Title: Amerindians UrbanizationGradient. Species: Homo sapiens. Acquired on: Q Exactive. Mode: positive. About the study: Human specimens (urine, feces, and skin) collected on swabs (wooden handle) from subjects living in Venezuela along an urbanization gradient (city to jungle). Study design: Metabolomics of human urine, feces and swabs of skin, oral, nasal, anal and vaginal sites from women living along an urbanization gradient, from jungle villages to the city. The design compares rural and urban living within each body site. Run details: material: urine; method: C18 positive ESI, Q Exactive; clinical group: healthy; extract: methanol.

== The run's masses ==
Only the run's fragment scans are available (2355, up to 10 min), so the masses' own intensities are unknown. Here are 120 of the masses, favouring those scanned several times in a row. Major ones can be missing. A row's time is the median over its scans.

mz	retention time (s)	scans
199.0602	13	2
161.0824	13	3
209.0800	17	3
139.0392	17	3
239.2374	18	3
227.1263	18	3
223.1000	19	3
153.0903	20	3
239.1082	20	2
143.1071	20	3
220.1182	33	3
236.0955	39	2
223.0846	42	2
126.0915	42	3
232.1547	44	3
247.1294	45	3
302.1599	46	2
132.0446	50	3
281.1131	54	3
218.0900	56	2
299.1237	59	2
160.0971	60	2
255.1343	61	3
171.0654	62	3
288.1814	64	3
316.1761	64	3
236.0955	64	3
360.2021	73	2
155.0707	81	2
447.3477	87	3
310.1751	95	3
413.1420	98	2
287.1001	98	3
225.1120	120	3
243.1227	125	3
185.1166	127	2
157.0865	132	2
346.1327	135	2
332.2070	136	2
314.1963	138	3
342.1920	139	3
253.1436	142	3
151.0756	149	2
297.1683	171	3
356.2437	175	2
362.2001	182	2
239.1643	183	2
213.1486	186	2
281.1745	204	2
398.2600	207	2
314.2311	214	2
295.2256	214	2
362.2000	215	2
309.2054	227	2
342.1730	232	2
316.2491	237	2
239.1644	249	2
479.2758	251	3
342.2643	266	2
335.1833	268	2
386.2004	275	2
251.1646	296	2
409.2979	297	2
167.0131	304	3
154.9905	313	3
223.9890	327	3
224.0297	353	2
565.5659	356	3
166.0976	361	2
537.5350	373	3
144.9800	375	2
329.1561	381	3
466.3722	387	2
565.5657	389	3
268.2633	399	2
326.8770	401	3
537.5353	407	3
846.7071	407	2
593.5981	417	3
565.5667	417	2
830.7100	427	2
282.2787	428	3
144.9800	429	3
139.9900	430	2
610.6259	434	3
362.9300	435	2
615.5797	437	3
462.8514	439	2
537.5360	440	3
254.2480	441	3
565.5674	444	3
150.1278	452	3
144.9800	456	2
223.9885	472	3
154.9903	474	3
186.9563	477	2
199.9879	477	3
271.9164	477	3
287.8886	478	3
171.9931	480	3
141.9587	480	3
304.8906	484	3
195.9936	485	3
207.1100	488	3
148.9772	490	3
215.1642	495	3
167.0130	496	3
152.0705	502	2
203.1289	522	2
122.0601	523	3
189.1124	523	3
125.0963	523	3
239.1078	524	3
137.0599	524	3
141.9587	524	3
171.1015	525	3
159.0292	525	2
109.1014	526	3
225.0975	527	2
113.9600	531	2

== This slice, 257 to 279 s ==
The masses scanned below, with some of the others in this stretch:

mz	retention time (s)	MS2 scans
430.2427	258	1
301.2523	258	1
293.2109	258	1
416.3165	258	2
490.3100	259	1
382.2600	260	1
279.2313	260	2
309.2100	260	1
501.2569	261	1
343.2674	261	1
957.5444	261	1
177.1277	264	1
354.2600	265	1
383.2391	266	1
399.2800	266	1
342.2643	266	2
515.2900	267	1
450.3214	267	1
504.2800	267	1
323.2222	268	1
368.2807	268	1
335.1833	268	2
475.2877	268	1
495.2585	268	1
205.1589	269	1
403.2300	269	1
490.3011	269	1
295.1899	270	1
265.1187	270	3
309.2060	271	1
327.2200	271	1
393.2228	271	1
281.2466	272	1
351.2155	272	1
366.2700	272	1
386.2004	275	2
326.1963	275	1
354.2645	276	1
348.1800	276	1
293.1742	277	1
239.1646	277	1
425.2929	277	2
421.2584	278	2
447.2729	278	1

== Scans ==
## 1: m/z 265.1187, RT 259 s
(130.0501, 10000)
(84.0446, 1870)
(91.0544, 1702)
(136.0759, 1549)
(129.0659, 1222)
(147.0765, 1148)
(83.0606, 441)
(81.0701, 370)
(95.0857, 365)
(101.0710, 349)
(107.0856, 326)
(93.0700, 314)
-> [M+H]+, C13H16N2O4, NC(=O)CCC(NC(=O)Cc1ccccc1)C(=O)O, Phenylacetylglutamine [level 2].
Peak formulas, by exact mass:
- 147.0765 = C5H11N2O3+ (*NC(CCC(N)=O)C(=O)O)
- 136.0759 = C8H10NO+ (*NC(=O)Cc1ccccc1)
- 130.0501 = C5H8NO3+ (*C(CCC(N)=O)C(=O)O)
- 129.0659 = C5H9N2O2+ loss of C8H8O2
- 101.0710 = C4H9N2O+ loss of C9H8O3
- 91.0544 = C7H7+ benzyl/tropylium
- 84.0446 = C4H6NO+ loss of C9H11NO3
- 83.0606 = C4H7N2+ loss of C9H10O4

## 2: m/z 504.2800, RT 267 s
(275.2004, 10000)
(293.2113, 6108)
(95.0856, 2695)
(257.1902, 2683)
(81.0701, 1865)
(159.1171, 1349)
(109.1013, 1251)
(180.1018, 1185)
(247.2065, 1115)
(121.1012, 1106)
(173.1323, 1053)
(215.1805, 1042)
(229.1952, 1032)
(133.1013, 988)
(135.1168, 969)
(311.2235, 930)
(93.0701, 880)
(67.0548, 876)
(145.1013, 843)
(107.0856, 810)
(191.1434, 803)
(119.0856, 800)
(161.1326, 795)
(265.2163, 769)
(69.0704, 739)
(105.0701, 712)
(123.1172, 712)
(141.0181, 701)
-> C24H42NO10+; most likely C24H38O10 as [M+NH4]+. No structure assigned.
Peak formulas, by exact mass:
- 311.2235 = C18H31O4+ loss of C6H11NO6
- 293.2113 = C18H29O3+
- 275.2004 = C18H27O2+
- 265.2163 = C17H29O2+
- 257.1902 = C18H25O+
- 247.2065 = C17H27O+
- 229.1952 = C17H25+
- 215.1805 = C16H23+
- 191.1434 = C13H19O+
- 180.1018 = C10H14NO2+
- 173.1323 = C13H17+
- 161.1326 = C12H17+
- 159.1171 = C12H15+
- 145.1013 = C11H13+
- 141.0181 = C6H5O4+
- 135.1168 = C10H15+
- 133.1013 = C10H13+
- 123.1172 = C9H15+
- 121.1012 = C9H13+
- 119.0856 = C9H11+
- 109.1013 = C8H13+
- 107.0856 = C8H11+
- 105.0701 = C8H9+
- 95.0856 = C7H11+
- 93.0701 = C7H9+
- 81.0701 = C6H9+
- 69.0704 = C5H9+
- 67.0548 = C5H7+

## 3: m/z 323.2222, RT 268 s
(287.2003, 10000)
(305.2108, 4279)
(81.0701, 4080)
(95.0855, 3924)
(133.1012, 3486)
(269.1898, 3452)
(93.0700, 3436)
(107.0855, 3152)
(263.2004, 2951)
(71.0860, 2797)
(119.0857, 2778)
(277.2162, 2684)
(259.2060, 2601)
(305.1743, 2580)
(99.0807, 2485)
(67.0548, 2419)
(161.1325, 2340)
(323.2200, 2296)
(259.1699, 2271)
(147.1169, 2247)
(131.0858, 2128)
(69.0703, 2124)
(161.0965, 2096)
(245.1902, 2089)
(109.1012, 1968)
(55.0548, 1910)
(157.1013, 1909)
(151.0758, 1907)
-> The ion is C19H31O4+.
Peak formulas, by exact mass:
- 323.2200 = C19H31O4+ precursor
- 305.2108 = C19H29O3+ loss of H2O
- 287.2003 = C19H27O2+ loss of 2 H2O
- 277.2162 = C18H29O2+ loss of CH2O2
- 269.1898 = C19H25O+ loss of 3 H2O
- 263.2004 = C17H27O2+ loss of C2H4O2
- 259.2060 = C18H27O+ loss of CH2O2 + H2O
- 259.1699 = C17H23O2+
- 245.1902 = C17H25O+ loss of C2H6O3
- 161.1325 = C12H17+ loss of C7H14O4
- 161.0965 = C11H13O+ loss of C8H18O3
- 157.1013 = C12H13+
- 151.0758 = C9H11O2+ loss of C10H20O2
- 147.1169 = C11H15+ loss of C8H16O4
- 133.1012 = C10H13+ loss of C9H18O4
- 131.0858 = C10H11+ loss of C9H20O4
- 119.0857 = C9H11+
- 109.1012 = C8H13+
- 107.0855 = C8H11+
- 99.0807 = C6H11O+
- 95.0855 = C7H11+
- 93.0700 = C7H9+
- 81.0701 = C6H9+
- 71.0860 = C5H11+
- 69.0703 = C5H9+
- 67.0548 = C5H7+
- 55.0548 = C4H7+

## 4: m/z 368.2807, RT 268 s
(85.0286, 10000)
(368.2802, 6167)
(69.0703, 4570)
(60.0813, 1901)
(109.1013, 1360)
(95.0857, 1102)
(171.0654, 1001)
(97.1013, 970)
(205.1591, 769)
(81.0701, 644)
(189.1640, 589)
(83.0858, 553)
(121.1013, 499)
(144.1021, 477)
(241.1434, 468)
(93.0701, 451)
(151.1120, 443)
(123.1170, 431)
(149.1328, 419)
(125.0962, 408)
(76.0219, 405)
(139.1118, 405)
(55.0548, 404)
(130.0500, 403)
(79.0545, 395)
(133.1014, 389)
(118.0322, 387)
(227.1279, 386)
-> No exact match. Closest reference: CAR 18:2 ([M+H]+ 424.3421), shifted by -56.0626 (-C4H8). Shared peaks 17, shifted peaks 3. Formula C21H37NO4, [M+H]+. Likely change: C4H8 fewer (shorter chain). The link is tentative.
Peak formulas, by exact mass:
- 368.2802 = C21H38NO4+ precursor
- 189.1640 = C14H21+ loss of C7H17NO4
- 144.1021 = C7H14NO2+
- 123.1170 = C9H15+
- 121.1013 = C9H13+
- 109.1013 = C8H13+
- 97.1013 = C7H13+
- 95.0857 = C7H11+
- 85.0286 = C4H5O2+
- 83.0858 = C6H11+
- 81.0701 = C6H9+
- 69.0703 = C5H9+
- 60.0813 = C3H10N+
- 55.0548 = C4H7+

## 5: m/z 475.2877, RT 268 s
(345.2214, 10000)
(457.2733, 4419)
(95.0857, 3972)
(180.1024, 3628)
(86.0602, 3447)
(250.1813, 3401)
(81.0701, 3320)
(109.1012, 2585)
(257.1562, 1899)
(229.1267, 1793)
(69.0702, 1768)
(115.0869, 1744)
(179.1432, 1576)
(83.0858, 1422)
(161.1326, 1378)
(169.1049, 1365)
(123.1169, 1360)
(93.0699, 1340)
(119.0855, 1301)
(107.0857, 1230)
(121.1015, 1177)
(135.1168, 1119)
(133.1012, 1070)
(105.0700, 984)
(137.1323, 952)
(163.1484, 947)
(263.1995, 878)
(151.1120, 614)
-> Best ion formula, uncertain: C24H43O9+. A better scan would help confirm this.

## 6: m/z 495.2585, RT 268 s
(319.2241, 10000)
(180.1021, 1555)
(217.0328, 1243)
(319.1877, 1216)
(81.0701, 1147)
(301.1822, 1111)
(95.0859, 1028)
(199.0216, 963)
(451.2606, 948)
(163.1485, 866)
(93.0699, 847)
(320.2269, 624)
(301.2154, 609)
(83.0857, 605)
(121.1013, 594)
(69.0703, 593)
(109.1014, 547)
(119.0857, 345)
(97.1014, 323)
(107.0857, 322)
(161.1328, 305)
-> C24H40NaO9+; most likely C24H40O9 as [M+Na]+. No structure assigned.
Peak formulas, by exact mass:
- 319.2241 = C18H32NaO3+ loss of C6H8O6
- 319.1877 = C17H28NaO4+ loss of C7H12O5
- 217.0328 = C6H10NaO7+
- 199.0216 = C6H8NaO6+
- 163.1485 = C12H19+
- 121.1013 = C9H13+
- 109.1014 = C8H13+
- 95.0859 = C7H11+
- 93.0699 = C7H9+
- 83.0857 = C6H11+
- 81.0701 = C6H9+
- 69.0703 = C5H9+

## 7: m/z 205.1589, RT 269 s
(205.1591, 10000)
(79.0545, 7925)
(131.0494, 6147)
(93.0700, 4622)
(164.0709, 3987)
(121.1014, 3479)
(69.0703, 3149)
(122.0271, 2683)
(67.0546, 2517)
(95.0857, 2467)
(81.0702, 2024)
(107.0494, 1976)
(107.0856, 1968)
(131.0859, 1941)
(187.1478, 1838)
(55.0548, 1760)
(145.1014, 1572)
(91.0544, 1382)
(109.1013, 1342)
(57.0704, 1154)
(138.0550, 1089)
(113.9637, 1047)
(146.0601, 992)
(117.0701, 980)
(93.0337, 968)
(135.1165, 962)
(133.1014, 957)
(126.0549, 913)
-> The ion is C14H21O+. Possibly formed in the source.
Peak formulas, by exact mass:
- 205.1591 = C14H21O+ precursor
- 187.1478 = C14H19+ loss of H2O
- 145.1014 = C11H13+ loss of C3H8O
- 135.1165 = C10H15+ loss of C4H6O
- 133.1014 = C10H13+ loss of C4H8O
- 131.0859 = C10H11+ loss of C4H10O
- 121.1014 = C9H13+ loss of C5H8O
- 117.0701 = C9H9+ loss of C5H12O
- 109.1013 = C8H13+ loss of C6H8O
- 107.0856 = C8H11+ loss of C6H10O
- 107.0494 = C7H7O+ loss of C7H14
- 95.0857 = C7H11+ loss of C7H10O
- 93.0700 = C7H9+ loss of C7H12O
- 93.0337 = C6H5O+ loss of C8H16
- 91.0544 = C7H7+ loss of C7H14O
- 81.0702 = C6H9+ loss of C8H12O
- 79.0545 = C6H7+ loss of C8H14O
- 69.0703 = C5H9+ loss of C9H12O
- 67.0546 = C5H7+ loss of C9H14O
- 57.0704 = C4H9+ loss of C10H12O
- 55.0548 = C4H7+ loss of C10H14O

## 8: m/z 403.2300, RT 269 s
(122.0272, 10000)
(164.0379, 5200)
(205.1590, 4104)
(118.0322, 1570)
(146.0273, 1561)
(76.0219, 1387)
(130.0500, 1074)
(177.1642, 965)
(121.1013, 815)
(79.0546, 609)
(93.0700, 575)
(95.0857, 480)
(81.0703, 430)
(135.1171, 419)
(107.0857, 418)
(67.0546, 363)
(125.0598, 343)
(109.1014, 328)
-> Small ions: 130.0500 C5H8NO3+, 121.1013 C9H13+, 93.0700 C7H9+, 79.0546 C6H7+. Formula: undetermined. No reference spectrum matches.

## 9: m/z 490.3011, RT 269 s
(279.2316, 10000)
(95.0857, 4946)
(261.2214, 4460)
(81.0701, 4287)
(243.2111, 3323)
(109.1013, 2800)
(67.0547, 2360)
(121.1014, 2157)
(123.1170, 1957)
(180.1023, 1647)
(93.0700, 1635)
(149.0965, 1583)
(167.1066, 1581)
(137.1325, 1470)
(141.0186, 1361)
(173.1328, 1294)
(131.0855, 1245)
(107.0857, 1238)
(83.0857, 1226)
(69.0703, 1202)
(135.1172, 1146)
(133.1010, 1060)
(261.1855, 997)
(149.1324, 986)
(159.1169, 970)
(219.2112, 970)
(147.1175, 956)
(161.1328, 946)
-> C24H44NO9+; most likely C24H40O9 as [M+NH4]+. No structure assigned.
Peak formulas, by exact mass:
- 279.2316 = C18H31O2+
- 261.2214 = C18H29O+
- 261.1855 = C17H25O2+
- 243.2111 = C18H27+
- 219.2112 = C16H27+
- 180.1023 = C10H14NO2+
- 173.1328 = C13H17+
- 167.1066 = C10H15O2+
- 161.1328 = C12H17+
- 159.1169 = C12H15+
- 149.1324 = C11H17+
- 149.0965 = C10H13O+
- 147.1175 = C11H15+
- 141.0186 = C6H5O4+
- 137.1325 = C10H17+
- 135.1172 = C10H15+
- 133.1010 = C10H13+
- 131.0855 = C10H11+
- 123.1170 = C9H15+
- 121.1014 = C9H13+
- 109.1013 = C8H13+
- 107.0857 = C8H11+
- 95.0857 = C7H11+
- 93.0700 = C7H9+
- 83.0857 = C6H11+
- 81.0701 = C6H9+
- 69.0703 = C5H9+
- 67.0547 = C5H7+

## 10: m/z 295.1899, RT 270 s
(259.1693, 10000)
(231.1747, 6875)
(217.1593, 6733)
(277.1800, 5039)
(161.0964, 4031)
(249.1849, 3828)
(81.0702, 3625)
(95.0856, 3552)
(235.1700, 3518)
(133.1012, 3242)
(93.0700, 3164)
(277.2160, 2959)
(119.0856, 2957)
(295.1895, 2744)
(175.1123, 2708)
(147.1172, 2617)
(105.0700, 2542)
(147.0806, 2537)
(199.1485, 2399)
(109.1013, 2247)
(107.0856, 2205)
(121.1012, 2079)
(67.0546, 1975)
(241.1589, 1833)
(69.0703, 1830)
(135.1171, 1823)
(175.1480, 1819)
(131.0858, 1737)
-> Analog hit: FA 18:2;O3 | [M+H-H2O]+ | delta -16.0313 | -CH4. (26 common, 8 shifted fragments) That gives C17H27O4+. The formula is firmer than the structure.
Peak formulas, by exact mass:
- 295.1895 = C17H27O4+ precursor
- 277.1800 = C17H25O3+ loss of H2O
- 259.1693 = C17H23O2+ loss of 2 H2O
- 241.1589 = C17H21O+ loss of 3 H2O
- 235.1700 = C15H23O2+ loss of C2H4O2
- 161.0964 = C11H13O+ loss of C6H14O3
- 147.1172 = C11H15+ loss of C6H12O4
- 147.0806 = C10H11O+ loss of C7H16O3
- 135.1171 = C10H15+ loss of C7H12O4
- 133.1012 = C10H13+ loss of C7H14O4
- 131.0858 = C10H11+ loss of C7H16O4
- 121.1012 = C9H13+ loss of C8H14O4
- 119.0856 = C9H11+ loss of C8H16O4
- 109.1013 = C8H13+ loss of C9H14O4
- 107.0856 = C8H11+ loss of C9H16O4
- 105.0700 = C8H9+ loss of C9H18O4
- 95.0856 = C7H11+
- 93.0700 = C7H9+
- 81.0702 = C6H9+
- 69.0703 = C5H9+
- 67.0546 = C5H7+

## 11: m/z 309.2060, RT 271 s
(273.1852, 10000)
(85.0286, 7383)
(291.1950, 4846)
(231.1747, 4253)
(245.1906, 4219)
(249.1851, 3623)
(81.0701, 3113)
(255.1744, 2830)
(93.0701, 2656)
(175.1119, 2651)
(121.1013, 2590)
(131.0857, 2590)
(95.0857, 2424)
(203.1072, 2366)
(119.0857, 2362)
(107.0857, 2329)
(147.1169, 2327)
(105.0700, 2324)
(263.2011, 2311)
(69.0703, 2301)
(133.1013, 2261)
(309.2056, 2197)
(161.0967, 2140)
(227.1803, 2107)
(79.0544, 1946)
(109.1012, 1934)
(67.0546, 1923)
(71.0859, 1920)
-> The ion is C18H29O4+.
Peak formulas, by exact mass:
- 309.2056 = C18H29O4+ precursor
- 291.1950 = C18H27O3+ loss of H2O
- 273.1852 = C18H25O2+ loss of 2 H2O
- 263.2011 = C17H27O2+ loss of CH2O2
- 255.1744 = C18H23O+ loss of 3 H2O
- 249.1851 = C16H25O2+ loss of C2H4O2
- 245.1906 = C17H25O+ loss of CH2O2 + H2O
- 231.1747 = C16H23O+ loss of C2H6O3
- 227.1803 = C17H23+
- 175.1119 = C12H15O+ loss of C6H14O3
- 161.0967 = C11H13O+ loss of C7H16O3
- 147.1169 = C11H15+ loss of C7H14O4
- 133.1013 = C10H13+ loss of C8H16O4
- 131.0857 = C10H11+ loss of C8H18O4
- 121.1013 = C9H13+ loss of C9H16O4
- 119.0857 = C9H11+ loss of C9H18O4
- 109.1012 = C8H13+
- 107.0857 = C8H11+
- 105.0700 = C8H9+
- 95.0857 = C7H11+
- 93.0701 = C7H9+
- 85.0286 = C4H5O2+
- 81.0701 = C6H9+
- 79.0544 = C6H7+
- 71.0859 = C5H11+
- 69.0703 = C5H9+
- 67.0546 = C5H7+

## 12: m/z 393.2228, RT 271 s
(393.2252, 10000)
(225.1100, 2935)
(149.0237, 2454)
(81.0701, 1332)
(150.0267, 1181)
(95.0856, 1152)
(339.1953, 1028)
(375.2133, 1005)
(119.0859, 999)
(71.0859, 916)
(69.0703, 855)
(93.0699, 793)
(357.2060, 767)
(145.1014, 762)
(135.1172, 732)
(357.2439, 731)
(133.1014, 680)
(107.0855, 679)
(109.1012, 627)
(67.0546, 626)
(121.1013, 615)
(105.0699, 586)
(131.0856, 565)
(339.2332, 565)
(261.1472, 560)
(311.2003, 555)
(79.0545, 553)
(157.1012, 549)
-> C20H34NaO6+; most likely C20H34O6 as [M+Na]+. No structure assigned.
Peak formulas, by exact mass:
- 393.2252 = C20H34NaO6+ precursor
- 375.2133 = C20H32NaO5+ loss of H2O
- 261.1472 = C14H22NaO3+ loss of C6H12O3
- 225.1100 = C10H18NaO4+ loss of C10H16O2
- 157.1012 = C12H13+
- 149.0237 = C8H5O3+
- 145.1014 = C11H13+
- 135.1172 = C10H15+
- 133.1014 = C10H13+
- 131.0856 = C10H11+
- 121.1013 = C9H13+
- 119.0859 = C9H11+
- 109.1012 = C8H13+
- 107.0855 = C8H11+
- 105.0699 = C8H9+
- 95.0856 = C7H11+
- 93.0699 = C7H9+
- 81.0701 = C6H9+
- 79.0545 = C6H7+
- 71.0859 = C5H11+
- 69.0703 = C5H9+
- 67.0546 = C5H7+

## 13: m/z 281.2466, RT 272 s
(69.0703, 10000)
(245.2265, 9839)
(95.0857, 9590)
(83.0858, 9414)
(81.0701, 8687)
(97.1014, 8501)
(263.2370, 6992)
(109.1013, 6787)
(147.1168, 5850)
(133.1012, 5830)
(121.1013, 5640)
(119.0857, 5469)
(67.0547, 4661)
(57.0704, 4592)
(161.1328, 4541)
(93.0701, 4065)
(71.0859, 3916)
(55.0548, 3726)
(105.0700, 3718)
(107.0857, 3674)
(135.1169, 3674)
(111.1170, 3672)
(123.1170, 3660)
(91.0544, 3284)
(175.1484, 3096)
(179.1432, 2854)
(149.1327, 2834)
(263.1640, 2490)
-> The ion is C18H33O2+.
Peak formulas, by exact mass:
- 263.2370 = C18H31O+ loss of H2O
- 245.2265 = C18H29+ loss of 2 H2O
- 179.1432 = C12H19O+ loss of C6H14O
- 149.1327 = C11H17+ loss of C7H16O2
- 147.1168 = C11H15+
- 135.1169 = C10H15+ loss of C8H18O2
- 133.1012 = C10H13+
- 123.1170 = C9H15+ loss of C9H18O2
- 121.1013 = C9H13+ loss of C9H20O2
- 119.0857 = C9H11+
- 111.1170 = C8H15+ loss of C10H18O2
- 109.1013 = C8H13+ loss of C10H20O2
- 107.0857 = C8H11+ loss of C10H22O2
- 105.0700 = C8H9+
- 97.1014 = C7H13+ loss of C11H20O2
- 95.0857 = C7H11+ loss of C11H22O2
- 93.0701 = C7H9+ loss of C11H24O2
- 91.0544 = C7H7+
- 83.0858 = C6H11+ loss of C12H22O2
- 81.0701 = C6H9+
- 71.0859 = C5H11+
- 69.0703 = C5H9+
- 67.0547 = C5H7+
- 57.0704 = C4H9+
- 55.0548 = C4H7+

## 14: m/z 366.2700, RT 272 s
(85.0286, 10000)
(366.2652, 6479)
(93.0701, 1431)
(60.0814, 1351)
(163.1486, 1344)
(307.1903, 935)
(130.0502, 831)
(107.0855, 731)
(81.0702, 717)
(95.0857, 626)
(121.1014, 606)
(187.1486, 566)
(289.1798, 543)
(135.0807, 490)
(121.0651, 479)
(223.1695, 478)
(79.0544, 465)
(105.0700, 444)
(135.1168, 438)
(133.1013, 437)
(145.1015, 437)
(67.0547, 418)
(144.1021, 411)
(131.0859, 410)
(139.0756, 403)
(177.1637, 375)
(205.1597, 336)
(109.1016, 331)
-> Small ions: 163.1486 C12H19+, 130.0502 C5H8NO3+, 121.1014 C9H13+, 107.0855 C8H11+, 95.0857 C7H11+, 93.0701 C7H9+, 85.0286 C4H5O2+, 81.0702 C6H9+, 60.0814 C3H10N+. Commonly read as 85.0286 (the acylcarnitine marker), though other structures fit. Formula: undetermined. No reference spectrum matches.

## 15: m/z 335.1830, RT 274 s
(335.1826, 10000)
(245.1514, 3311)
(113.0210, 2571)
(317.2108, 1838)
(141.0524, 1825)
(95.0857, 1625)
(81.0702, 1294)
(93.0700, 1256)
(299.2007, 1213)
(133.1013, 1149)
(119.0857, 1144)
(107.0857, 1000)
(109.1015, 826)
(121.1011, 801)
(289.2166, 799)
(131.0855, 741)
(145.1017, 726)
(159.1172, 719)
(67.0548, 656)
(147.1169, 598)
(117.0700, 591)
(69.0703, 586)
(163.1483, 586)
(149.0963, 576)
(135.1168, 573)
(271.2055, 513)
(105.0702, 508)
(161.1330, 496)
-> C17H28NaO5+; most likely C17H28O5 as [M+Na]+. No structure assigned.
Peak formulas, by exact mass:
- 335.1826 = C17H28NaO5+ precursor
- 245.1514 = C14H22NaO2+ loss of C3H6O3
- 163.1483 = C12H19+ loss of C5H9NaO5
- 161.1330 = C12H17+ loss of C5H11NaO5
- 159.1172 = C12H15+
- 149.0963 = C10H13O+ loss of C7H15NaO4
- 147.1169 = C11H15+ loss of C6H13NaO5
- 145.1017 = C11H13+
- 141.0524 = C5H10NaO3+ loss of C12H18O2
- 135.1168 = C10H15+
- 133.1013 = C10H13+
- 131.0855 = C10H11+
- 121.1011 = C9H13+
- 119.0857 = C9H11+
- 117.0700 = C9H9+
- 113.0210 = C3H6NaO3+
- 109.1015 = C8H13+
- 107.0857 = C8H11+
- 105.0702 = C8H9+
- 95.0857 = C7H11+
- 93.0700 = C7H9+
- 81.0702 = C6H9+
- 69.0703 = C5H9+
- 67.0548 = C5H7+

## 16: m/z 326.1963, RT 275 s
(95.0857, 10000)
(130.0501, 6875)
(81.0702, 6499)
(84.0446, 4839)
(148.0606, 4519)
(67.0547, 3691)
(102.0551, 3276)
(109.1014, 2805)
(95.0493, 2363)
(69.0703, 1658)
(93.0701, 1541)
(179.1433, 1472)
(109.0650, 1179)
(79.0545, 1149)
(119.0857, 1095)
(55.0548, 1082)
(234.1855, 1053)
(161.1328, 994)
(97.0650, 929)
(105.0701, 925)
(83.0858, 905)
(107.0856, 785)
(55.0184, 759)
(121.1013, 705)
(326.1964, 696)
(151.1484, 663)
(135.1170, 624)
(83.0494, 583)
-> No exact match. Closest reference: FA 12:2 amide of aminoadipate ([M+H]+ 340.2118), shifted by -14.0157 (-CH2). (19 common, 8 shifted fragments) Formula C17H27NO5, [M+H]+. Most simply one CH2 fewer (demethylated form or lower homolog), position undetermined. The formula is firmer than the structure.
Peak formulas, by exact mass:
- 326.1964 = C17H28NO5+ precursor
- 234.1855 = C15H24NO+ loss of C2H4O4
- 179.1433 = C12H19O+ loss of C5H9NO4
- 161.1328 = C12H17+ loss of C5H11NO5
- 151.1484 = C11H19+ loss of C6H9NO5
- 148.0606 = C5H10NO4+ loss of C12H18O
- 135.1170 = C10H15+ loss of C7H13NO5
- 130.0501 = C5H8NO3+ loss of C12H20O2
- 121.1013 = C9H13+
- 119.0857 = C9H11+
- 109.1014 = C8H13+
- 109.0650 = C7H9O+
- 107.0856 = C8H11+
- 105.0701 = C8H9+
- 102.0551 = C4H8NO2+
- 97.0650 = C6H9O+
- 95.0857 = C7H11+
- 95.0493 = C6H7O+
- 93.0701 = C7H9+
- 84.0446 = C4H6NO+
- 83.0858 = C6H11+
- 83.0494 = C5H7O+
- 81.0702 = C6H9+
- 79.0545 = C6H7+
- 69.0703 = C5H9+
- 67.0547 = C5H7+
- 55.0548 = C4H7+
- 55.0184 = C3H3O+

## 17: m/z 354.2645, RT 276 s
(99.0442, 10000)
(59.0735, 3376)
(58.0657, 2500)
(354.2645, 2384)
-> Best ion formula, uncertain: C20H36NO4+.
Peak formulas, by exact mass:
- 354.2645 = C20H36NO4+ precursor
- 99.0442 = C5H7O2+
- 58.0657 = C3H8N+

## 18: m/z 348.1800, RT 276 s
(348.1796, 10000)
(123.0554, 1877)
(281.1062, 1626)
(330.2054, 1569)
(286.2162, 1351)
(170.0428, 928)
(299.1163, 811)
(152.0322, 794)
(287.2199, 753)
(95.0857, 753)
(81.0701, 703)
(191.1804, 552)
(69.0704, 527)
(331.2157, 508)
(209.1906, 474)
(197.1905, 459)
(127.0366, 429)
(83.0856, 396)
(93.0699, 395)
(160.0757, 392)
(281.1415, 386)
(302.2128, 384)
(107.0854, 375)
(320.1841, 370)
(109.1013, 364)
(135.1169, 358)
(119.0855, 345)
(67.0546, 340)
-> The ion is C17H27NNaO5+. This ion alone may not settle the call.
Peak formulas, by exact mass:
- 348.1796 = C17H27NNaO5+ precursor
- 320.1841 = C16H27NNaO4+ loss of CO
- 209.1906 = C14H25O+ loss of C3H2NNaO4
- 197.1905 = C13H25O+ loss of C4H2NNaO4
- 191.1804 = C14H23+ loss of C3H4NNaO5
- 170.0428 = C5H9NNaO4+ loss of C12H18O
- 160.0757 = C10H10NO+
- 152.0322 = C5H7NNaO3+ loss of C12H20O2
- 135.1169 = C10H15+
- 127.0366 = C4H8NaO3+
- 119.0855 = C9H11+
- 109.1013 = C8H13+
- 107.0854 = C8H11+
- 95.0857 = C7H11+
- 93.0699 = C7H9+
- 83.0856 = C6H11+
- 81.0701 = C6H9+
- 69.0704 = C5H9+
- 67.0546 = C5H7+

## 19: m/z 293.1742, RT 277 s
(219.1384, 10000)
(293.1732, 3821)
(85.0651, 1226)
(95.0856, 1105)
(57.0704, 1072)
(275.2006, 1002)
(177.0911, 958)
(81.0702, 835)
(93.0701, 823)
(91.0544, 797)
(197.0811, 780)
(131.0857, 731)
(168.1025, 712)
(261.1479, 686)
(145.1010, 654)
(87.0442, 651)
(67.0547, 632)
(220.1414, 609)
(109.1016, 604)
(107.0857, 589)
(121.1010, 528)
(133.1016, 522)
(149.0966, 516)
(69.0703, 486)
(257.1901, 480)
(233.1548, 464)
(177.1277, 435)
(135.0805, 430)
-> C17H25O4+; most likely C17H24O4 as [M+H]+. No structure assigned.
Peak formulas, by exact mass:
- 293.1732 = C17H25O4+ precursor
- 261.1479 = C16H21O3+ loss of CH4O
- 233.1548 = C15H21O2+ loss of C2H4O2
- 219.1384 = C14H19O2+ loss of C3H6O2
- 197.0811 = C10H13O4+ loss of C7H12
- 177.1277 = C12H17O+ loss of C5H8O3
- 177.0911 = C11H13O2+ loss of C6H12O2
- 149.0966 = C10H13O+ loss of C7H12O3
- 145.1010 = C11H13+ loss of C6H12O4
- 135.0805 = C9H11O+ loss of C8H14O3
- 133.1016 = C10H13+ loss of C7H12O4
- 131.0857 = C10H11+ loss of C7H14O4
- 121.1010 = C9H13+ loss of C8H12O4
- 109.1016 = C8H13+ loss of C9H12O4
- 107.0857 = C8H11+ loss of C9H14O4
- 95.0856 = C7H11+ loss of C10H14O4
- 93.0701 = C7H9+
- 91.0544 = C7H7+
- 87.0442 = C4H7O2+
- 85.0651 = C5H9O+
- 81.0702 = C6H9+
- 69.0703 = C5H9+
- 67.0547 = C5H7+
- 57.0704 = C4H9+

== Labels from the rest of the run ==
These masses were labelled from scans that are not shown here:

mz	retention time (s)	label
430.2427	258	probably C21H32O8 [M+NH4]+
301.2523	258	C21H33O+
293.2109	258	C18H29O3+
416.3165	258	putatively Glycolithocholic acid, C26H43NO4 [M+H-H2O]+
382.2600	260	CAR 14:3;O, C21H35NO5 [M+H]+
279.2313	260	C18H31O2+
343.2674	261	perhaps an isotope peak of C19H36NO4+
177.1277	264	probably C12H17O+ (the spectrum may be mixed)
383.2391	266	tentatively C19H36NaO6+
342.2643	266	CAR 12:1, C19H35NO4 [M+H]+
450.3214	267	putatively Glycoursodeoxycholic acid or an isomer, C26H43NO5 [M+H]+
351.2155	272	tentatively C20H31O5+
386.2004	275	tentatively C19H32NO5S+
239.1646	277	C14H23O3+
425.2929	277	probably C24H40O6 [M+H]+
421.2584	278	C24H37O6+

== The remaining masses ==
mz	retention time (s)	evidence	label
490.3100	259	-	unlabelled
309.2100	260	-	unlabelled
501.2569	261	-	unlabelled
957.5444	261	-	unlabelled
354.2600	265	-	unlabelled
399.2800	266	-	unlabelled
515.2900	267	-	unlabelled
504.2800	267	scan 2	probably C24H38O10 [M+NH4]+
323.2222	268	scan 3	C19H31O4+
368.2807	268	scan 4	probably C21H37NO4 [M+H]+
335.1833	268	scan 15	probably C17H28O5 [M+Na]+
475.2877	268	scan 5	tentatively C24H43O9+
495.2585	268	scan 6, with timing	probably [M+Na]+ of the molecule that gives 490.3011 (C24H40O9)
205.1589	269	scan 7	C14H21O+
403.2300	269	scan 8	unlabelled
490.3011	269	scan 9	probably C24H40O9 [M+NH4]+
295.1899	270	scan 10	C17H27O4+
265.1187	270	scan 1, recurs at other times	putatively Phenylacetylglutamine, C13H16N2O4 [M+H]+ (perhaps background, or a peak's tail)
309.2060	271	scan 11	C18H29O4+
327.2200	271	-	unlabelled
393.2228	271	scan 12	probably C20H34O6 [M+Na]+
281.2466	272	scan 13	C18H33O2+
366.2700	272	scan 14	unlabelled
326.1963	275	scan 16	probably C17H27NO5 [M+H]+
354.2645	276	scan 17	tentatively C20H36NO4+
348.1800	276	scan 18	probably C17H27NNaO5+
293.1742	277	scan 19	probably C17H24O4 [M+H]+
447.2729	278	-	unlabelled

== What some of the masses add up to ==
- At 269 s, 2 masses probably come from one molecule, C24H40O9: 490.3011 [M+NH4]+ and 495.2585 [M+Na]+.